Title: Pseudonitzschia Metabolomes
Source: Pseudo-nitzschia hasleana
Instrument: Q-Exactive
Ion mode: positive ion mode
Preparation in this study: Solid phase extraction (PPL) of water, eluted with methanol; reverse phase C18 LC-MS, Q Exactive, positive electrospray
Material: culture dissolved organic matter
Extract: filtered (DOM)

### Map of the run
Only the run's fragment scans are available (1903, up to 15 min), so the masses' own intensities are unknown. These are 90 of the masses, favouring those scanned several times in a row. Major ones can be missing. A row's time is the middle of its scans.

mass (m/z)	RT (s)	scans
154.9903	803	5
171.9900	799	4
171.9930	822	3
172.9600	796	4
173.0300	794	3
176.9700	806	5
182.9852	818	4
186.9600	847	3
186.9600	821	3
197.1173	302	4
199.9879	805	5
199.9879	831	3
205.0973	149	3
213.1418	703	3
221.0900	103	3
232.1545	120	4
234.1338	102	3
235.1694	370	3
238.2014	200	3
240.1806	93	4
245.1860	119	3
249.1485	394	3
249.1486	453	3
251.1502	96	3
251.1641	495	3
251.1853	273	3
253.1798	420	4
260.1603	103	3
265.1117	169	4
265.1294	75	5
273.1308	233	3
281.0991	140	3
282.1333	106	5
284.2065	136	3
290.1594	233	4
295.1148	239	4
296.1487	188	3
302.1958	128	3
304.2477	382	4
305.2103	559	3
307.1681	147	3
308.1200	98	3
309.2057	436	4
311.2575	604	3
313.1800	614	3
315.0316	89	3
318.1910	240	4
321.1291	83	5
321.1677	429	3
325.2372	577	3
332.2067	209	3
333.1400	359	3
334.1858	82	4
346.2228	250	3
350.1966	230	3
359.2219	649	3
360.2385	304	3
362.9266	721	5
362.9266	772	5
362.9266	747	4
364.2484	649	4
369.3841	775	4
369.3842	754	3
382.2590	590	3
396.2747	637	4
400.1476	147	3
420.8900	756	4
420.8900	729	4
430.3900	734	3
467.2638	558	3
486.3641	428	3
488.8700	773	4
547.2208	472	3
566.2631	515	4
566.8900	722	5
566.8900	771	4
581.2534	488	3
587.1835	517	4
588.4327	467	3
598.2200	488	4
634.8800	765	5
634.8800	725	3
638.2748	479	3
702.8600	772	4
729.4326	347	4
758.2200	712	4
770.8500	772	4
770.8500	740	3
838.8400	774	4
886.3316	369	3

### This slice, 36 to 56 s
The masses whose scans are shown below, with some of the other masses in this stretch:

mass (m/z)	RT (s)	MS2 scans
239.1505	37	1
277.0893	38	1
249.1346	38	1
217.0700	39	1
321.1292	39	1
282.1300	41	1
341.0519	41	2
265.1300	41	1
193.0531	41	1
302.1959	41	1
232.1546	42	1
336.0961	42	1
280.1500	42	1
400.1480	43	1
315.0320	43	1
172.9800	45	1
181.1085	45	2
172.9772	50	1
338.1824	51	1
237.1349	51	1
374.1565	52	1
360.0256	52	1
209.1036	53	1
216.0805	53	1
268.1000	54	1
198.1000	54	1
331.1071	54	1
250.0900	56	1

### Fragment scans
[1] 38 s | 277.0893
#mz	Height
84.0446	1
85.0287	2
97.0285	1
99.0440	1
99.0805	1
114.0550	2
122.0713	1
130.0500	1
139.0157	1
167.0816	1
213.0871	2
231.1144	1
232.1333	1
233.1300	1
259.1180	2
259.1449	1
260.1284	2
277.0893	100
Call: Best ion formula, uncertain: C9H18NaO8+. Another ion of the same compound would help confirm this.

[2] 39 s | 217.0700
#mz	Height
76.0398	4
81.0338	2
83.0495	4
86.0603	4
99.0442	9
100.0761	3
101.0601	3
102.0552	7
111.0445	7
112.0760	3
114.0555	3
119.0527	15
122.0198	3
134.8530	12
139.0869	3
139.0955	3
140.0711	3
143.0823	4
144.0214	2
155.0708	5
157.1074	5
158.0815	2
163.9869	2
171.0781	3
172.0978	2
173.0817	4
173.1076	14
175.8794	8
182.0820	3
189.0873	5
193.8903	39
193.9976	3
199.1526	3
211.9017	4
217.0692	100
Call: Low-mass fragments fit 155.0708 C8H11O3+, 140.0711 C7H10NO2+, 114.0555 C5H8NO2+, 112.0760 C6H10NO+, 111.0445 C6H7O2+, 101.0601 C5H9O2+, 99.0442 C5H7O2+, 86.0603 C4H8NO+, 83.0495 C5H7O+, 76.0398 C2H6NO2+.

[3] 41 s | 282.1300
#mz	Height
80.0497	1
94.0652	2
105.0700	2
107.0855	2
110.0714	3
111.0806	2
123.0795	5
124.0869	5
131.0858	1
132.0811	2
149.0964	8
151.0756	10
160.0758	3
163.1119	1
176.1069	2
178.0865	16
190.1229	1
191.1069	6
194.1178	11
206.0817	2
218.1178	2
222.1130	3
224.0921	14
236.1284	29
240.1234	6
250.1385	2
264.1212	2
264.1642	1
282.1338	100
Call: Low-mass fragments fit 132.0811 C9H10N+, 131.0858 C10H11+, 111.0806 C7H11O+, 107.0855 C8H11+, 105.0700 C8H9+, 94.0652 C6H8N+.

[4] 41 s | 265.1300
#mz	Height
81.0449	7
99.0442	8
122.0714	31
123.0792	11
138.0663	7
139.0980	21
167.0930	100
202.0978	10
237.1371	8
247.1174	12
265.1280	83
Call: Tentative formulas, best first: C12H17N4O3+, score 0.88. If right, neutral C12H16N4O3, [M+H]+. If C12H17N4O3+: assigned product ions: 202.0978 C11H12N3O+, 167.0930 C7H11N4O+, 139.0980 C6H11N4+, 138.0663 C6H8N3O+, 122.0714 C6H8N3+, 99.0442 C5H7O2+, 81.0449 C4H5N2+.

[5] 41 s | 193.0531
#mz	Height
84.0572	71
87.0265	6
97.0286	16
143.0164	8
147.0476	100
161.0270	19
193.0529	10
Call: Ion C7H13O4S+, likely [M+H]+ of C7H12O4S; structure open.
Peak formulas, by exact mass:
  m/z 193.0529 C7H13O4S+ (precursor)
  m/z 161.0270 C6H9O3S+
  m/z 147.0476 C6H11O2S+
  m/z 143.0164 C6H7O2S+
  m/z 97.0286 C5H5O2+
  m/z 87.0265 C4H7S+

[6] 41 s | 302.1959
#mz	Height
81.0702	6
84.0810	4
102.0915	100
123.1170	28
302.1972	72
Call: [M+H]+ of C15H27NO5; a weak lead is CC1(C)CC(OC(=O)CCC(=O)O)CC(C)(C)N1CCO or something close to it.
Possible structures for C15H27NO5 [M+H]+ (probability):
  CC1(C)CC(OC(=O)CCC(=O)O)CC(C)(C)N1CCO 38%
  CC1(C)CC(O)CC(C)(C)N1CCOC(=O)CCC(=O)O 5%
  CCON1C(C)(C)CC(OC(=O)CCC(=O)O)CC1(C)C 4%
  CC(O)N1C(C)(C)CC(OC(=O)CCC(=O)O)CC1(C)C 3%
  not listed 50%
Peak formulas, by exact mass:
  m/z 302.1972 C15H28NO5+ (precursor)
  m/z 123.1170 C9H15+
  m/z 102.0915 C5H12NO+
  m/z 84.0810 C5H10N+
  m/z 81.0702 C6H9+

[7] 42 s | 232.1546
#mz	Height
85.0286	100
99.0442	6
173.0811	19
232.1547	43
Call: Composition C11H22NO4+; not identified further.
Peak formulas, by exact mass:
  m/z 232.1547 C11H22NO4+ (precursor)
  m/z 173.0811 C8H13O4+
  m/z 99.0442 C5H7O2+
  m/z 85.0286 C4H5O2+

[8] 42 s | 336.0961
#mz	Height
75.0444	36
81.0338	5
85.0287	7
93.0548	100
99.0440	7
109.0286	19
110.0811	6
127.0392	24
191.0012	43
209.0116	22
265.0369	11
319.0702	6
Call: [M+NH4]+ of C9H18O10S; a weak lead is O=S(=O)(O)CC1OC(OCC(O)CO)C(O)C(O)C1O or something close to it.
Peak formulas, by exact mass:
  m/z 319.0702 C9H19O10S+
  m/z 209.0116 C6H9O6S+
  m/z 191.0012 C6H7O5S+
  m/z 127.0392 C6H7O3+
  m/z 109.0286 C6H5O2+
  m/z 99.0440 C5H7O2+
  m/z 93.0548 C3H9O3+
  m/z 85.0287 C4H5O2+
  m/z 81.0338 C5H5O+
  m/z 75.0444 C3H7O2+

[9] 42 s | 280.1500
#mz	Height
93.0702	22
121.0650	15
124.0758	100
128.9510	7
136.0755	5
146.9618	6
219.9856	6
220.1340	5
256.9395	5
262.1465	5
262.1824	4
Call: Tentative formulas, best first: C10H22N3O6+, score 0.41. Low-mass fragments fit 124.0758 C7H10NO+, 121.0650 C8H9O+, 93.0702 C7H9+.

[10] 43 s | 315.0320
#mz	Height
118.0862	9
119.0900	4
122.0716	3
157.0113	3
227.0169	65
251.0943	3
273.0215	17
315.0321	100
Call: Losses from the precursor: C2H2O to 273.0215.

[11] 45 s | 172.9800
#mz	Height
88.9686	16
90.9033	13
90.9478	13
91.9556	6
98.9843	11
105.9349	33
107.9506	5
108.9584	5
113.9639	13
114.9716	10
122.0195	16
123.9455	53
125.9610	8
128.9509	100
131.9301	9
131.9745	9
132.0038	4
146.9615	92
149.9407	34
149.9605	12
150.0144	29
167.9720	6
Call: Likely inorganic or metal-containing ion.

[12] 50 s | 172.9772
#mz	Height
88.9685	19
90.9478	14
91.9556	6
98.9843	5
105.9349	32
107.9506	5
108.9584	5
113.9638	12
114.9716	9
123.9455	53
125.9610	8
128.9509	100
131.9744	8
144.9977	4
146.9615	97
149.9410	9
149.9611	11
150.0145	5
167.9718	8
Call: Likely inorganic or metal-containing ion.

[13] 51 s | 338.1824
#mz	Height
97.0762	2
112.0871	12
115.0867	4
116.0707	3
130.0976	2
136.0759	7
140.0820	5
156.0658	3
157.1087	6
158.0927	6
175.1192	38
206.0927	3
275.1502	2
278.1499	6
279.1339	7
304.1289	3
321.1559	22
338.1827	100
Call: Ion C15H24N5O4+, likely [M+H]+ of C15H23N5O4; structure open. Likely class: Carboxylic acids and derivatives.
Possible structures for C15H23N5O4 [M+H]+ (probability):
  Arginyltyrosine, N=C(N)NCCCC(N)C(=O)NC(Cc1ccc(O)cc1)C(=O)O 44%
  Kyotorphin, N=C(N)NCCCC(NC(=O)C(N)Cc1ccc(O)cc1)C(=O)O 25%
  not listed 31%
Peak formulas, by exact mass:
  m/z 338.1827 C15H24N5O4+ (precursor)
  m/z 321.1559 C15H21N4O4+
  m/z 279.1339 C14H19N2O4+
  m/z 278.1499 C14H20N3O3+
  m/z 275.1502 C14H19N4O2+
  m/z 206.0927 C10H12N3O2+
  m/z 175.1192 C6H15N4O2+
  m/z 158.0927 C6H12N3O2+
  m/z 157.1087 C6H13N4O+
  m/z 156.0658 C7H10NO3+
  m/z 140.0820 C6H10N3O+
  m/z 136.0759 C8H10NO+
  m/z 130.0976 C5H12N3O+
  m/z 116.0707 C5H10NO2+
  m/z 115.0867 C5H11N2O+
  m/z 112.0871 C5H10N3+
  m/z 97.0762 C5H9N2+

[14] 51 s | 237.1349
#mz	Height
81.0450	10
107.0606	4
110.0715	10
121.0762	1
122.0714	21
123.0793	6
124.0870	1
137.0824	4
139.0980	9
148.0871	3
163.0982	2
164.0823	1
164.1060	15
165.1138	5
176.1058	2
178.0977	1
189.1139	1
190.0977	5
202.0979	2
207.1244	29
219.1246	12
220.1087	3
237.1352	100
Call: Composition C11H17N4O2+; not identified further.
Peak formulas, by exact mass:
  m/z 237.1352 C11H17N4O2+ (precursor)
  m/z 220.1087 C11H14N3O2+
  m/z 219.1246 C11H15N4O+
  m/z 207.1244 C10H15N4O+
  m/z 202.0979 C11H12N3O+
  m/z 190.0977 C10H12N3O+
  m/z 189.1139 C10H13N4+
  m/z 178.0977 C9H12N3O+
  m/z 165.1138 C8H13N4+
  m/z 164.1060 C8H12N4+•
  m/z 164.0823 C8H10N3O+
  m/z 163.0982 C8H11N4+
  m/z 148.0871 C8H10N3+
  m/z 139.0980 C6H11N4+
  m/z 137.0824 C6H9N4+
  m/z 124.0870 C6H10N3+
  m/z 123.0793 C6H9N3+•
  m/z 122.0714 C6H8N3+
  m/z 121.0762 C7H9N2+
  m/z 110.0715 C5H8N3+
  m/z 107.0606 C6H7N2+
  m/z 81.0450 C4H5N2+

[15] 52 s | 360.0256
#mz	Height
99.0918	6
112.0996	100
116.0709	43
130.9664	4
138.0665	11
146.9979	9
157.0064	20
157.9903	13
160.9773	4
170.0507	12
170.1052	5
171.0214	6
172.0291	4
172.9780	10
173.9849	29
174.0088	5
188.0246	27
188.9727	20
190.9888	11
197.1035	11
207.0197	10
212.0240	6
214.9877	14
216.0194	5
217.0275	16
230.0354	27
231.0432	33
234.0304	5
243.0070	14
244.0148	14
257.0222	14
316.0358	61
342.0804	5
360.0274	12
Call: Reads as iron adduct ion (FeC11H16N2O8+).

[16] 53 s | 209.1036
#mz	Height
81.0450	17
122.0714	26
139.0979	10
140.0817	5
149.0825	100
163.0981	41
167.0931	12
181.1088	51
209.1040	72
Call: Composition C9H13N4O2+; not identified further.
Peak formulas, by exact mass:
  m/z 209.1040 C9H13N4O2+ (precursor)
  m/z 181.1088 C8H13N4O+
  m/z 167.0931 C7H11N4O+
  m/z 163.0981 C8H11N4+
  m/z 149.0825 C7H9N4+
  m/z 140.0817 C6H10N3O+
  m/z 139.0979 C6H11N4+
  m/z 122.0714 C6H8N3+
  m/z 81.0450 C4H5N2+

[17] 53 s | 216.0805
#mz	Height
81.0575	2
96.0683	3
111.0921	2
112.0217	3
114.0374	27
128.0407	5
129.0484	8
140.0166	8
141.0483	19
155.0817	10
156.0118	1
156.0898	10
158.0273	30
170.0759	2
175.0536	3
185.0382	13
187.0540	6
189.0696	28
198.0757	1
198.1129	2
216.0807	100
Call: Best ion formula, uncertain: C8H14N3O2S+. This spectrum alone may not be enough to confirm it.
Possible structures for C8H13N3O2S [M+H]+ (probability):
  Ovothiol B, CNC(Cc1c(S)ncn1C)C(=O)O 47%
  not listed 53%
Peak formulas, by exact mass:
  m/z 216.0807 C8H14N3O2S+ (precursor)
  m/z 189.0696 C7H13N2O2S+
  m/z 187.0540 C7H11N2O2S+
  m/z 185.0382 C7H9N2O2S+
  m/z 175.0536 C6H11N2O2S+
  m/z 158.0273 C6H8NO2S+
  m/z 156.0118 C6H6NO2S+
  m/z 155.0817 C7H11N2O2+
  m/z 141.0483 C6H9N2S+
  m/z 140.0166 C6H6NOS+
  m/z 129.0484 C5H9N2S+
  m/z 114.0374 C5H8NS+
  m/z 112.0217 C5H6NS+
  m/z 111.0921 C6H11N2+

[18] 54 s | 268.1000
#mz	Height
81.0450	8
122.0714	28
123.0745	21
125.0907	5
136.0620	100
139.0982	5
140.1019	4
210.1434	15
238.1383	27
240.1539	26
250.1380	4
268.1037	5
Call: Low-mass fragments fit 81.0450 C4H5N2+.

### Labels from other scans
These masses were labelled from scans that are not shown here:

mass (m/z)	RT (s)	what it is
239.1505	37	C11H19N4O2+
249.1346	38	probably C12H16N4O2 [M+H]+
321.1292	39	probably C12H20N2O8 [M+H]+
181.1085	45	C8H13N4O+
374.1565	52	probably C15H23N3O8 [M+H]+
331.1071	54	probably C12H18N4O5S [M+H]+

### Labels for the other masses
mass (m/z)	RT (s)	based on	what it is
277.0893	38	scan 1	tentatively C9H18NaO8+
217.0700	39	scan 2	no label
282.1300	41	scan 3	no label
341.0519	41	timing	probably [M+Na]+ of the molecule that gives 336.0961 (tentatively O=S(=O)(O)CC1OC(OCC(O)CO)C(O)C(O)C1O or an isomer)
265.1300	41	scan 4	no label
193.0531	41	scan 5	probably C7H12O4S [M+H]+
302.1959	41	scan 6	tentatively CC1(C)CC(OC(=O)CCC(=O)O)CC(C)(C)N1CCO or an isomer, C15H27NO5 [M+H]+, usually a lab contaminant
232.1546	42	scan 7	C11H22NO4+
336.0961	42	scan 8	tentatively O=S(=O)(O)CC1OC(OCC(O)CO)C(O)C(O)C1O or an isomer, C9H18O10S [M+NH4]+
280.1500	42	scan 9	no label
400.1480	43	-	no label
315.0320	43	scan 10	no label
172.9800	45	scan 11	probably an inorganic or metal-containing ion
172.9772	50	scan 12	probably an inorganic or metal-containing ion
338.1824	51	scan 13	probably C15H23N5O4 [M+H]+
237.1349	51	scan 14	C11H17N4O2+
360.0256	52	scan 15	probably an iron adduct ion
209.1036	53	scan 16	C9H13N4O2+
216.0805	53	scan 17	tentatively C8H14N3O2S+
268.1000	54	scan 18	no label
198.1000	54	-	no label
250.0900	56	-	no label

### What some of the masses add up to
- At 42 s, 2 masses probably come from one molecule, tentatively O=S(=O)(O)CC1OC(OCC(O)CO)C(O)C(O)C1O or an isomer (C9H18O10S): 336.0961 [M+NH4]+ and 341.0519 [M+Na]+.